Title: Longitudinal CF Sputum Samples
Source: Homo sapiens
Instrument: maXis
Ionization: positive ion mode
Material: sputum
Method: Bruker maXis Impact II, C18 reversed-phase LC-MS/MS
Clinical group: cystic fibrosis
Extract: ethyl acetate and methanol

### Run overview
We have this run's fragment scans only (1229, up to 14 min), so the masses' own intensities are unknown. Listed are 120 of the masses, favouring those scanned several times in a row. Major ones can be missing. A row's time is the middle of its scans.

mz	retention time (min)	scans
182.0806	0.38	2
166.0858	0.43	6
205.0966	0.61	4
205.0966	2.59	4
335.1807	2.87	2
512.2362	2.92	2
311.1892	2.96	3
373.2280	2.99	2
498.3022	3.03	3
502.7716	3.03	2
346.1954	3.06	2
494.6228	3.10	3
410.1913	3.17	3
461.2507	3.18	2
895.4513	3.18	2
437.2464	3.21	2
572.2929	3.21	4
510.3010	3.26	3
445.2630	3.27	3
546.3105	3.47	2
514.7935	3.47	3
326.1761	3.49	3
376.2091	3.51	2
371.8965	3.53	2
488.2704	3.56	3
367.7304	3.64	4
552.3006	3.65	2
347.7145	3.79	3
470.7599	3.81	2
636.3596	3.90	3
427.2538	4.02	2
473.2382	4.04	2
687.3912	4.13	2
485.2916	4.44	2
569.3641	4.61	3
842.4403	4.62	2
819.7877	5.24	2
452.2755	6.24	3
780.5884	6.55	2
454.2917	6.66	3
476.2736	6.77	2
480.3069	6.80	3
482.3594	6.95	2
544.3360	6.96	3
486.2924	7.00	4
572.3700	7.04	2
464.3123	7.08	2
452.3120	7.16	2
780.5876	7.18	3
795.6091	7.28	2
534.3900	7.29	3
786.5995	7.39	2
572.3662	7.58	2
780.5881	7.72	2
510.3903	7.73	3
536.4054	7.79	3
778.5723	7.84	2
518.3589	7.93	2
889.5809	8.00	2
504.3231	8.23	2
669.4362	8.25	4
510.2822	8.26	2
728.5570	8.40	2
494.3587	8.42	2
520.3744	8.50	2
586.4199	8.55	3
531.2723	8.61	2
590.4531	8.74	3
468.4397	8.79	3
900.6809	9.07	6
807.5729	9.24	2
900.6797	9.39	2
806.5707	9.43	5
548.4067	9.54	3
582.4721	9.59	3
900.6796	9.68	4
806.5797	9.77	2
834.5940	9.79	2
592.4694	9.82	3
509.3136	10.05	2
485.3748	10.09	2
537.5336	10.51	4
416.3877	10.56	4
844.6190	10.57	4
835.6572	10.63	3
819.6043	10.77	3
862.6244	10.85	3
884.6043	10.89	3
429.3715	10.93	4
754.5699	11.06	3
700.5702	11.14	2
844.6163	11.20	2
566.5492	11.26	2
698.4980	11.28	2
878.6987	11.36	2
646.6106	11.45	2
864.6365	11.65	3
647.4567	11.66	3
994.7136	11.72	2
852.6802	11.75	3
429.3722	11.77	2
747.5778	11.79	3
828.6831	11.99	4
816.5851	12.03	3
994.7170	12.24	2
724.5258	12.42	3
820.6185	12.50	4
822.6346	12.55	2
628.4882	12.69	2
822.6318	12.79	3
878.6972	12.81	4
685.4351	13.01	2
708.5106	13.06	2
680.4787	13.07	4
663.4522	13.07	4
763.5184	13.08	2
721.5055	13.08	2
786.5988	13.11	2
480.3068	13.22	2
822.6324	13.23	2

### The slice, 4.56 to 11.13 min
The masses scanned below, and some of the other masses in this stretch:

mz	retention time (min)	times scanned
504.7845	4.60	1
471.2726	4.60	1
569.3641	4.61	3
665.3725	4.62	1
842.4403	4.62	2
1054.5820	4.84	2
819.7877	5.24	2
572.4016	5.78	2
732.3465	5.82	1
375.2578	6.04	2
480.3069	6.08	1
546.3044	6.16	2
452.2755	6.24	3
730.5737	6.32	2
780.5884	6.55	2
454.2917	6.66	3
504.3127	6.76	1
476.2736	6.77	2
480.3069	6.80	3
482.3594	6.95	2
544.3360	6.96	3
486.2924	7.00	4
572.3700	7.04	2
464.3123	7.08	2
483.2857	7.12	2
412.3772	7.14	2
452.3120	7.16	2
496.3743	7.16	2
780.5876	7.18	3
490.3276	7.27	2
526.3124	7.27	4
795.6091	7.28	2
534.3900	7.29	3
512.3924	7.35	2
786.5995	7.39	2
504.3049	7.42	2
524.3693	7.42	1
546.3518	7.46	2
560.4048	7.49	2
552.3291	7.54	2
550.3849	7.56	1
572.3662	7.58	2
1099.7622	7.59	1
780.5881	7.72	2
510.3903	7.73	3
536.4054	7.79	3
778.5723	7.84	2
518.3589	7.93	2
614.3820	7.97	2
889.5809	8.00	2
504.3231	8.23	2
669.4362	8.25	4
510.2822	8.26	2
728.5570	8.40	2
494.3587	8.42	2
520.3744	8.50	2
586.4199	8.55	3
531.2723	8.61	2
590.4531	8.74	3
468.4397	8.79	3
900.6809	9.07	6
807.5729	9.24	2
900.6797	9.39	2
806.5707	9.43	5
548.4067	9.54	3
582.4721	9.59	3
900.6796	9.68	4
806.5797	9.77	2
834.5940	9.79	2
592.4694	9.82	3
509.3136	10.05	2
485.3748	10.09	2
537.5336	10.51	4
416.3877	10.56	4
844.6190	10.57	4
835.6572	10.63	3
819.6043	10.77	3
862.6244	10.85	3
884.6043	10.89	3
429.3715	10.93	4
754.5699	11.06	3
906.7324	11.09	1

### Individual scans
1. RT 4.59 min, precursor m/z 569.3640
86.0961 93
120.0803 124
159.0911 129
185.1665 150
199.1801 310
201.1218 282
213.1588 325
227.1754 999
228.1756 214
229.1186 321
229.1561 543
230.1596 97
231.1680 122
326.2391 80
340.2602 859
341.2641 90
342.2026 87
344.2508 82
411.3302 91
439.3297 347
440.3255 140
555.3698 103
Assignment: Best ion formula, uncertain: C27H49N6O7+. This scan alone may not settle the call. Confidence 0.80.
Peak formulas, by exact mass: 86.0961: C5H12N+; 120.0803: C8H10N+; 159.0911: C10H11N2+; 199.1801: C11H23N2O+; 213.1588: C11H21N2O2+; 227.1754: C12H23N2O2+; 229.1186: C11H13N6+; 229.1561: C14H19N3+•; 326.2391: C12H32N5O5+; 439.3297: C26H41N5O+•; 440.3255: C25H40N6O+•

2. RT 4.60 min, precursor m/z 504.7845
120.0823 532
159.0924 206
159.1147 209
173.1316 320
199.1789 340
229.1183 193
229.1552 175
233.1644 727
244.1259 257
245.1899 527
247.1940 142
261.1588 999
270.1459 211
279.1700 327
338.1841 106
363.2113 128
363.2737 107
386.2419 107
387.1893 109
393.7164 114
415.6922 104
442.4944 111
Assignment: Low-mass fragments fit 173.1316 C13H17+. No formula scored well. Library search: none.

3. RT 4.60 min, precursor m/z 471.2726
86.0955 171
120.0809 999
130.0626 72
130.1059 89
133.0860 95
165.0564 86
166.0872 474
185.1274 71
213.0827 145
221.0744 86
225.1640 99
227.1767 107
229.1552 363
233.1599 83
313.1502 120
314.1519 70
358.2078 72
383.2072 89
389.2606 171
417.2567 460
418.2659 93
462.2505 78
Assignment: Low-mass fragments fit 133.0860 C6H13O3+, 120.0809 C8H10N+. No formula scored well. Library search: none.

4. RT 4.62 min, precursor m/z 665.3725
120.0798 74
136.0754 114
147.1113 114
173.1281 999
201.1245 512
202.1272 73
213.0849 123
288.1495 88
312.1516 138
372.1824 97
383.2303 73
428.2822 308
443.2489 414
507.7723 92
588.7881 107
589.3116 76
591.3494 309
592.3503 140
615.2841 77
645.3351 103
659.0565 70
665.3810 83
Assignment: Low-mass fragments fit 173.1281 C8H17N2O2+, 136.0754 C8H10NO+. No formula scored well. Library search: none.

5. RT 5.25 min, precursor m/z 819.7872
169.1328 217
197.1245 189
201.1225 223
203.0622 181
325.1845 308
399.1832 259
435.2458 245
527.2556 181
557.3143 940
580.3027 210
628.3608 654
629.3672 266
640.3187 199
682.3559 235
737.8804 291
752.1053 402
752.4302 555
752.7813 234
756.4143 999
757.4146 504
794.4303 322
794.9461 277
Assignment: Low-mass fragments fit 169.1328 C9H17N2O+. No formula scored well. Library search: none.

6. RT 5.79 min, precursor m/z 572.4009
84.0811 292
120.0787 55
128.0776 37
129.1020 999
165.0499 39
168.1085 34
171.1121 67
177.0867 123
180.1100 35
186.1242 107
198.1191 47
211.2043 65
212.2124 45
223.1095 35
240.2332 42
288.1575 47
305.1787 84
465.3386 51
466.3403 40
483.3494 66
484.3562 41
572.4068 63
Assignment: Ion C28H54N5O7+, likely [M+H]+ of C28H53N5O7; structure open. Confidence 0.94.
Possible structures for C28H53N5O7 [M+H]+ (probability): 12% CCCCCCCCCCCCCC(=O)NCC(=O)NC(CCCCN)C(=O)NC(CO)C(=O)NC(C)C(=O)O (in silico); 88% other
Peak formulas, by exact mass: 84.0811: C5H10N+; 129.1020: C6H13N2O+; 171.1121: C8H15N2O2+; 177.0867: C6H13N2O4+; 211.2043: C14H27O+; 212.2124: C12H26N3+; 572.4068: C28H54N5O7+ precursor

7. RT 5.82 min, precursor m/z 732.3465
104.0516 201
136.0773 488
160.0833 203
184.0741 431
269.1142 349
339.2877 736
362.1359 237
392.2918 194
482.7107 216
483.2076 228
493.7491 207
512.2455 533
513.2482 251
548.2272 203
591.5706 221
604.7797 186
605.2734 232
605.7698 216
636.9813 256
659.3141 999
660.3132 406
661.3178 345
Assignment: Formula only (level 4): C39H44F3N7O4, [M+H]+.
Peak formulas, by exact mass: 136.0773: C5H11FNO2+; 548.2272: C32H30N5O4+; 659.3141: C36H41F2N6O4+ (C3H4FN lost); 660.3132: C37H41F3N5O3+ (C2H4N2O lost); 661.3178: C35H41F2N7O4+•

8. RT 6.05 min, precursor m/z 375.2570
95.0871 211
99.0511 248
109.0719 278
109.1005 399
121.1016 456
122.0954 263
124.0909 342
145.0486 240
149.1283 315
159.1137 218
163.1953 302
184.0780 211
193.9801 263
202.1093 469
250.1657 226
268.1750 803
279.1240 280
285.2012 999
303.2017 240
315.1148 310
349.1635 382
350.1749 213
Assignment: Low-mass fragments fit 149.1283 C6H17N2O2+, 109.1005 C8H13+. No formula scored well. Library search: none.

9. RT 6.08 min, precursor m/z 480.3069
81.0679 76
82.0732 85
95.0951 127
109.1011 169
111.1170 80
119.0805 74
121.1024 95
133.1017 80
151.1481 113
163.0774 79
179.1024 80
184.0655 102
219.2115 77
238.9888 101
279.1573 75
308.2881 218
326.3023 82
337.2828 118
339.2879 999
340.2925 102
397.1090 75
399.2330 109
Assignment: lysophosphatidylethanolamine; LPE 18:1; C23H46NO7P; [M+H]+.
Peak formulas, by exact mass: 109.1011: C8H13+; 111.1170: C8H15+; 133.1017: C10H13+; 151.1481: C11H19+; 339.2879: C21H39O3+

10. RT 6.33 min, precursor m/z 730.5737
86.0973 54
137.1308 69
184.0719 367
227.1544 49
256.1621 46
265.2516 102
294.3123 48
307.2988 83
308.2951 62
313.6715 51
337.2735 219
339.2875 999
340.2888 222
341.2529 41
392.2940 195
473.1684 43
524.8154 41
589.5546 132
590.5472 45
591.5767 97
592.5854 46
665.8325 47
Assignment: Composition C41H81NO7P+; not identified further. Confidence 0.97. Likely class: Glycerophospholipids.
Peak formulas, by exact mass: 265.2516: C18H33O+; 307.2988: C21H39O+; 337.2735: C21H37O3+; 339.2875: C21H39O3+; 392.2940: C27H38NO+; 589.5546: C39H73O3+; 590.5472: C38H72NO3+

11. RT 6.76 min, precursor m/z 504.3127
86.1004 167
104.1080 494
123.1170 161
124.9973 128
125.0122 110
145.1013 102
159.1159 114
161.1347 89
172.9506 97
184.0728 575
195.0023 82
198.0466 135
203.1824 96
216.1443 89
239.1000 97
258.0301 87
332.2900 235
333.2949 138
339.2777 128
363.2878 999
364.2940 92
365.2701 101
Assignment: Low-mass fragments fit 159.1159 C12H15+, 123.1170 C9H15+. No formula scored well. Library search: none.

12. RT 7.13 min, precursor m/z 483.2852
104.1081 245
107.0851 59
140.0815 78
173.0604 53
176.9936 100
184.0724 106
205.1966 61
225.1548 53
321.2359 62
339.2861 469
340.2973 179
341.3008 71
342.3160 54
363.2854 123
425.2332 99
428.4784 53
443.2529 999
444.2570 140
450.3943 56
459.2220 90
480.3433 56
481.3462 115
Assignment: Low-mass fragments fit 140.0815 C6H10N3O+, 107.0851 C8H11+. No formula scored well. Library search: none.

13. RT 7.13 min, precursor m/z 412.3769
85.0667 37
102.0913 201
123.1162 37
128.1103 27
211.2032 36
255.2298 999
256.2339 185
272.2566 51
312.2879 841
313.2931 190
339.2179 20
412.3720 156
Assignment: Best ion formula, uncertain: C25H50NO3+. This scan alone may not settle the call.

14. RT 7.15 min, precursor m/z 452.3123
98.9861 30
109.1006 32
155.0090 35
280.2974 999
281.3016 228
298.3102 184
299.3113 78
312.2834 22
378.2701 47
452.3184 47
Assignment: Best ion formula, uncertain: C22H47NO6P+. This scan alone may not settle the call.

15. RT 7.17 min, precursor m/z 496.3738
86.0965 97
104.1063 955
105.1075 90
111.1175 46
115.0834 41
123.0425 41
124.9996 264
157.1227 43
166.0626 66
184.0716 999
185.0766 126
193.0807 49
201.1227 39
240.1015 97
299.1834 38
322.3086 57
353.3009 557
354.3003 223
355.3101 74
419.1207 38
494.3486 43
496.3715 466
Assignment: Composition C25H55NO6P+; not identified further.

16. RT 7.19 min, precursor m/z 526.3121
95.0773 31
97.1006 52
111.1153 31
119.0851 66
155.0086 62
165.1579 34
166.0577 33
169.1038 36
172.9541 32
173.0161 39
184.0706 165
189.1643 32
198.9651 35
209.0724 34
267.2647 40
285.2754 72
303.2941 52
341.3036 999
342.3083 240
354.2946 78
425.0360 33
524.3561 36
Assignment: Best ion formula, uncertain: C24H49NO9P+. Confidence 0.86.
Peak formulas, by exact mass: 97.1006: C7H13+; 119.0851: C9H11+; 341.3036: C21H41O3+

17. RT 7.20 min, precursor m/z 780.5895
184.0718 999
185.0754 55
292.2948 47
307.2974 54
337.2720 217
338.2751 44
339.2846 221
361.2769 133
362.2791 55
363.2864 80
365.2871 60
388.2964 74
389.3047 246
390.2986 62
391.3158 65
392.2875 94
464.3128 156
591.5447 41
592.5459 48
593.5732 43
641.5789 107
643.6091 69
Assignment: Best ion formula, uncertain: C45H83NO7P+. This scan alone may not settle the call. Confidence 0.81.
Peak formulas, by exact mass: 337.2720: C21H37O3+; 388.2964: C21H43NO3P+; 389.3047: C25H41O3+; 390.2986: C24H40NO3+; 464.3128: C23H47NO6P+; 591.5447: C35H76O4P+

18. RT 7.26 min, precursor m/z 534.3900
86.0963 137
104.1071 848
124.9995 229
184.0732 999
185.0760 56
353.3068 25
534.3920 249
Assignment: Ion C28H57NO6P+, likely [M+H]+ of C28H56NO6P; structure open. Confidence 0.96.
Peak formulas, by exact mass: 86.0963: C5H12N+; 104.1071: C5H14NO+; 124.9995: C2H6O4P+; 534.3920: C28H57NO6P+ precursor

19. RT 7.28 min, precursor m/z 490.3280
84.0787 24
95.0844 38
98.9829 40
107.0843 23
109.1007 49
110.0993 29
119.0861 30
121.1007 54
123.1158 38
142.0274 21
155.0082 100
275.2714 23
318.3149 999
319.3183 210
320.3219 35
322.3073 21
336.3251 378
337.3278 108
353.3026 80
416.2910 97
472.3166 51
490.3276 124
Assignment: Ion C25H49NO6P+, likely [M+H]+ of C25H48NO6P; structure open. Confidence 0.85.
Possible structures for C25H48NO6P [M+H]+ (probability): 6% CCC=CCC=CCC=CCCCCCCCCCCNCCOP(=O)(O)OCC(O)CO (in silico); 4% CCCCCCCCC=CCCCCCCCCC#COCC(O)COP(=O)(O)OCCN; 90% other
Peak formulas, by exact mass: 109.1007: C8H13+; 121.1007: C9H13+; 318.3149: C22H40N+; 336.3251: C22H42NO+; 416.2910: C22H43NO4P+ (C3H6O2 lost); 472.3166: C25H47NO5P+ (H2O lost); 490.3276: C25H49NO6P+ precursor

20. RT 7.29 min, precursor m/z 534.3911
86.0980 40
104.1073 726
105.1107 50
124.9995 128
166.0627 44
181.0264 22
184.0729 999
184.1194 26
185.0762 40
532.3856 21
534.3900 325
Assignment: Ion C28H57NO6P+, likely [M+H]+ of C28H56NO6P; structure open. Confidence 0.95.
Peak formulas, by exact mass: 104.1073: C5H14NO+; 124.9995: C2H6O4P+; 166.0627: C5H13NO3P+

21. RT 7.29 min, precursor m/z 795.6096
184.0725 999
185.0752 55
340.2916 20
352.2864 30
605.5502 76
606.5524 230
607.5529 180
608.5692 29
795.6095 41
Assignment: Best ion formula, uncertain: C46H85NO7P+. The selected precursor is its M+1 isotope peak. Confidence 0.60.

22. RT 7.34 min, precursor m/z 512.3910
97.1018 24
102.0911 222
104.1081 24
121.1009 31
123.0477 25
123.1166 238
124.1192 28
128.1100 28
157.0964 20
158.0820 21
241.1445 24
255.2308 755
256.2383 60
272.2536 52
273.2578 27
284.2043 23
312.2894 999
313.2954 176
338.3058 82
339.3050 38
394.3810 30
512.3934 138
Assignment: Ion C29H54NO6+, likely [M+H]+ of C29H53NO6; structure open. Confidence 0.74.
Possible structures for C29H53NO6 [M+H]+ (probability): 17% CCCCCCCCCCCCCC(=O)OCCN1C(C)(C)CC(OC(=O)CCC(=O)O)CC1(C)C (in silico); 83% other
Peak formulas, by exact mass: 102.0911: C5H12NO+; 123.1166: C9H15+; 255.2308: C16H31O2+; 312.2894: C19H38NO2+; 512.3934: C29H54NO6+ precursor

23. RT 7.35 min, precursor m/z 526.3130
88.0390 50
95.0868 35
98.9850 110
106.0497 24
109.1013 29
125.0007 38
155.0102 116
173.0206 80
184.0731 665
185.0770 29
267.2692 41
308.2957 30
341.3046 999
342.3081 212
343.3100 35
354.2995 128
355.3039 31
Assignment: Tentatively the lipid LPS 18:0 (C24H48NO9P, [M+H]+). Confidence 0.57.
Peak formulas, by exact mass: 88.0390: C3H6NO2+; 155.0102: C3H8O5P+; 173.0206: C3H10O6P+; 341.3046: C21H41O3+; 354.2995: C21H40NO3+

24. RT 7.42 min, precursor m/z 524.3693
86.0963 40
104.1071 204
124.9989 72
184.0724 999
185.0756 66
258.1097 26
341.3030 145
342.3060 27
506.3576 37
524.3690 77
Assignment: LPC 18:0, C26H54NO7P, [M+H]+; lysophosphatidylcholine by its class-specific fragments.
Peak formulas, by exact mass: 104.1071: C5H14NO+; 124.9989: C2H6O4P+; 341.3030: C21H41O3+; 524.3690: C26H55NO7P+ precursor

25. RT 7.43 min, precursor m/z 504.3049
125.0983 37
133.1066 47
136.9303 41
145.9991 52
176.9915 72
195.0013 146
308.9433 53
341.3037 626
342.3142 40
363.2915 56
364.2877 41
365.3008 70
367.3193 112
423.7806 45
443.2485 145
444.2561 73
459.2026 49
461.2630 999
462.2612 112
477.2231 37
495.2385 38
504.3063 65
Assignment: Likely the lipid LPE 18:0 (C23H48NO7P, [M+Na]+). This scan alone may not settle the call. Confidence 0.76.
Peak formulas, by exact mass: 145.9991: C4H5NO3P+; 176.9915: C3H7NaO5P+; 195.0013: C3H9NaO6P+; 341.3037: C21H41O3+; 365.3008: C21H42NaO3+; 461.2630: C21H43NaO7P+ (C2H5N lost); 504.3063: C23H48NNaO7P+ precursor

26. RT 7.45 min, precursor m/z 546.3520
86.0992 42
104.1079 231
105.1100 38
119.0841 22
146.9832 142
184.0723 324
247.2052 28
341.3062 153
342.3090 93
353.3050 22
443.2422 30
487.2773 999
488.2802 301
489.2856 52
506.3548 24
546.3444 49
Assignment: Comes out with scan 24, and together they fit one molecule, C26H54NO7P, as [M+H]+ there and [M+Na]+ here. Tentatively the lipid LPC 18:0 (C26H54NO7P, [M+Na]+). Confidence 0.53.
Peak formulas, by exact mass: 146.9832: C4H4O4P+; 341.3062: C24H39N+•; 487.2773: C23H45NaO7P+ (C3H9N lost)

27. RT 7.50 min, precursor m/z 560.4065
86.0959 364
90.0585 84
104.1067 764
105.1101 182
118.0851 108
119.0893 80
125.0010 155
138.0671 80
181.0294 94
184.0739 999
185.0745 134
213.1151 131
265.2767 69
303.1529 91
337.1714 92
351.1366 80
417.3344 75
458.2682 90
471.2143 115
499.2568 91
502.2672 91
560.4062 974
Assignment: Best ion formula, uncertain: C30H59NO6P+.

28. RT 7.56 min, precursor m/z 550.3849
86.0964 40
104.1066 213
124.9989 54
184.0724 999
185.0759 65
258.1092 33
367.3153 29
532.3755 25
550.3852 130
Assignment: Level 3: LPC 20:1 | C28H56NO7P | [M+H]+.
Peak formulas, by exact mass: 86.0964: C5H12N+; 104.1066: C5H14NO+; 124.9989: C2H6O4P+; 550.3852: C28H57NO7P+ precursor

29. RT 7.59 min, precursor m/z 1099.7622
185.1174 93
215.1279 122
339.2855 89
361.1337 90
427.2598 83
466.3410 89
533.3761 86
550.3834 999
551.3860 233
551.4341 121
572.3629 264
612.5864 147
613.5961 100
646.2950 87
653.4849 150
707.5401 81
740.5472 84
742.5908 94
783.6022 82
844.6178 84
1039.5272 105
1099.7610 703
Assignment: Appears at about the same time as scan 28, and the two masses fit one molecule, C28H56NO7P, as [M+H]+ there and [2M+H]+ here. That would make the ion C56H113N2O14P2+.

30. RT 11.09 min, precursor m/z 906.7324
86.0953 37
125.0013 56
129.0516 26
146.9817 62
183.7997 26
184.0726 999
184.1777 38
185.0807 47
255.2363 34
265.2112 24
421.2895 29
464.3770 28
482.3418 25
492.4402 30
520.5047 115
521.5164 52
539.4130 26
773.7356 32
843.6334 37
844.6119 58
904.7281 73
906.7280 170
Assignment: Ion C54H101NO7P+, likely [M+H]+ of C54H100NO7P; structure open. This scan alone may not settle the call. Confidence 0.82.
Peak formulas, by exact mass: 185.0807: C9H13O4+; 906.7280: C54H101NO7P+ precursor

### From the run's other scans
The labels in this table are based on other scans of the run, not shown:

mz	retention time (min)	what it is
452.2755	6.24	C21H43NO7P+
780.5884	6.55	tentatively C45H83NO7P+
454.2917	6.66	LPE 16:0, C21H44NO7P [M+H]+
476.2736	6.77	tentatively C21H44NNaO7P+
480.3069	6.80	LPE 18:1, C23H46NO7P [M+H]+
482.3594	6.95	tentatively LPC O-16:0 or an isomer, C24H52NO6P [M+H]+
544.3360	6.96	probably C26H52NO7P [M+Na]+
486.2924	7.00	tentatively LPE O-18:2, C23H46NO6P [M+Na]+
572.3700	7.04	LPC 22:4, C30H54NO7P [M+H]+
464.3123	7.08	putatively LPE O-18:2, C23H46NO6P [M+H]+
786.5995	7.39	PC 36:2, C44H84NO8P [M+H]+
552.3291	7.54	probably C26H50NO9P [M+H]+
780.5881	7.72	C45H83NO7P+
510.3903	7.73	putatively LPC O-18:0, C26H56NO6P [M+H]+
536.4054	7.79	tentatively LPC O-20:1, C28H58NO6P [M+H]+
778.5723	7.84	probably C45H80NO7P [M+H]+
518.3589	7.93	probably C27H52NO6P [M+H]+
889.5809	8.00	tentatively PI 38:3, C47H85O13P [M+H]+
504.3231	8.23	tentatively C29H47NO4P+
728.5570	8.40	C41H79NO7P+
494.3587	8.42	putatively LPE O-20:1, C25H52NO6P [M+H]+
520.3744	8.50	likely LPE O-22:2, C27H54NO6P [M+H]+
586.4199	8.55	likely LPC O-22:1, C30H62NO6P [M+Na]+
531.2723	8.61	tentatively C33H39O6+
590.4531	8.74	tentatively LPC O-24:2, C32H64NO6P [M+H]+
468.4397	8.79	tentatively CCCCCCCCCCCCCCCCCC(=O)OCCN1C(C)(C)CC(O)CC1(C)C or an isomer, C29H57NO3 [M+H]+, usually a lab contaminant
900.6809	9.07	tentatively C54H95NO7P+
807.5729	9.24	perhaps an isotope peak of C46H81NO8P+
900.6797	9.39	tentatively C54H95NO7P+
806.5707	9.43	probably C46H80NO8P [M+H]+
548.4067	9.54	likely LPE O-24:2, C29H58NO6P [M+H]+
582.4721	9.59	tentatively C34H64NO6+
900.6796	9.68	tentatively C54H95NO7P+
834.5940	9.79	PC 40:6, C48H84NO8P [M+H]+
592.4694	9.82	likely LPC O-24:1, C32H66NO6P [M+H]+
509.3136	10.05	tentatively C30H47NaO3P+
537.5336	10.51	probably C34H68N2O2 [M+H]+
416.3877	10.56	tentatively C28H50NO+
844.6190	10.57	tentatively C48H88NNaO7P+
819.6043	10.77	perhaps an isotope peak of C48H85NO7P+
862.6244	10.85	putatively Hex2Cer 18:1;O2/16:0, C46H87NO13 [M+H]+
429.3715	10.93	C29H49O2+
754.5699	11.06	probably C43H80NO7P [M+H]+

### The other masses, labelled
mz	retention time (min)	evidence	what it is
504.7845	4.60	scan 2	unknown
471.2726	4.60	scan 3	unknown
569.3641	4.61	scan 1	tentatively C27H49N6O7+
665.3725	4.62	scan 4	unknown
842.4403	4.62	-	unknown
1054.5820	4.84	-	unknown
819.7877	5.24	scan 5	unknown
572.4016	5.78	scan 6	probably C28H53N5O7 [M+H]+
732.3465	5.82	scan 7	probably C39H44F3N7O4 [M+H]+
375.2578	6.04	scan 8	unknown
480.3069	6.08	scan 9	LPE 18:1, C23H46NO7P [M+H]+
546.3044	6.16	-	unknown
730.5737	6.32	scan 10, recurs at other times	C41H81NO7P+ (perhaps background, or a peak's tail)
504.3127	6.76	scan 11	unknown
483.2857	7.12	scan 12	unknown
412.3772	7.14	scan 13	tentatively C25H50NO3+
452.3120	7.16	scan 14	tentatively C22H47NO6P+
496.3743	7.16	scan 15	probably C25H55NO6P+
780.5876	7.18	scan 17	tentatively C45H83NO7P+
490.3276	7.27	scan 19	probably C25H48NO6P [M+H]+
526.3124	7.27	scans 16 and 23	tentatively LPS 18:0, C24H48NO9P [M+H]+
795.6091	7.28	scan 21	perhaps an isotope peak of C46H85NO7P+
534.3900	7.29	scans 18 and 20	probably C28H56NO6P [M+H]+
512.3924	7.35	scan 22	probably C29H53NO6 [M+H]+
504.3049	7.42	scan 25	likely LPE 18:0, C23H48NO7P [M+Na]+
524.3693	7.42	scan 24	LPC 18:0, C26H54NO7P [M+H]+
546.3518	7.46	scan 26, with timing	probably [M+Na]+ of the molecule that gives 524.3693 (LPC 18:0)
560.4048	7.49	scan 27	tentatively C30H59NO6P+
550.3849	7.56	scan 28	LPC 20:1, C28H56NO7P [M+H]+
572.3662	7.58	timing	probably [M+Na]+ of the molecule that gives 550.3849 (LPC 20:1)
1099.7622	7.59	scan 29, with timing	probably [2M+H]+ of the molecule that gives 550.3849 (LPC 20:1)
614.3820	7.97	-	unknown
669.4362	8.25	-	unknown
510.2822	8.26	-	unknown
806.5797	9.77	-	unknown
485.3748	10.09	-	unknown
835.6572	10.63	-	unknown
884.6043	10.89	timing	probably [M+Na]+ of the molecule that gives 862.6244 (putatively Hex2Cer 18:1;O2/16:0)
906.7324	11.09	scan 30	probably C54H100NO7P [M+H]+

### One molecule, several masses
- At 7.42 min, 2 masses probably come from one molecule, LPC 18:0 (C26H54NO7P): 524.3693 [M+H]+ and 546.3518 [M+Na]+.
- At 7.56 min, 3 masses probably come from one molecule, LPC 20:1 (C28H56NO7P): 550.3849 [M+H]+, 572.3662 [M+Na]+ and 1099.7622 [2M+H]+.
- At 10.85 min, 2 masses probably come from one molecule, putatively Hex2Cer 18:1;O2/16:0 (C46H87NO13): 862.6244 [M+H]+ and 884.6043 [M+Na]+.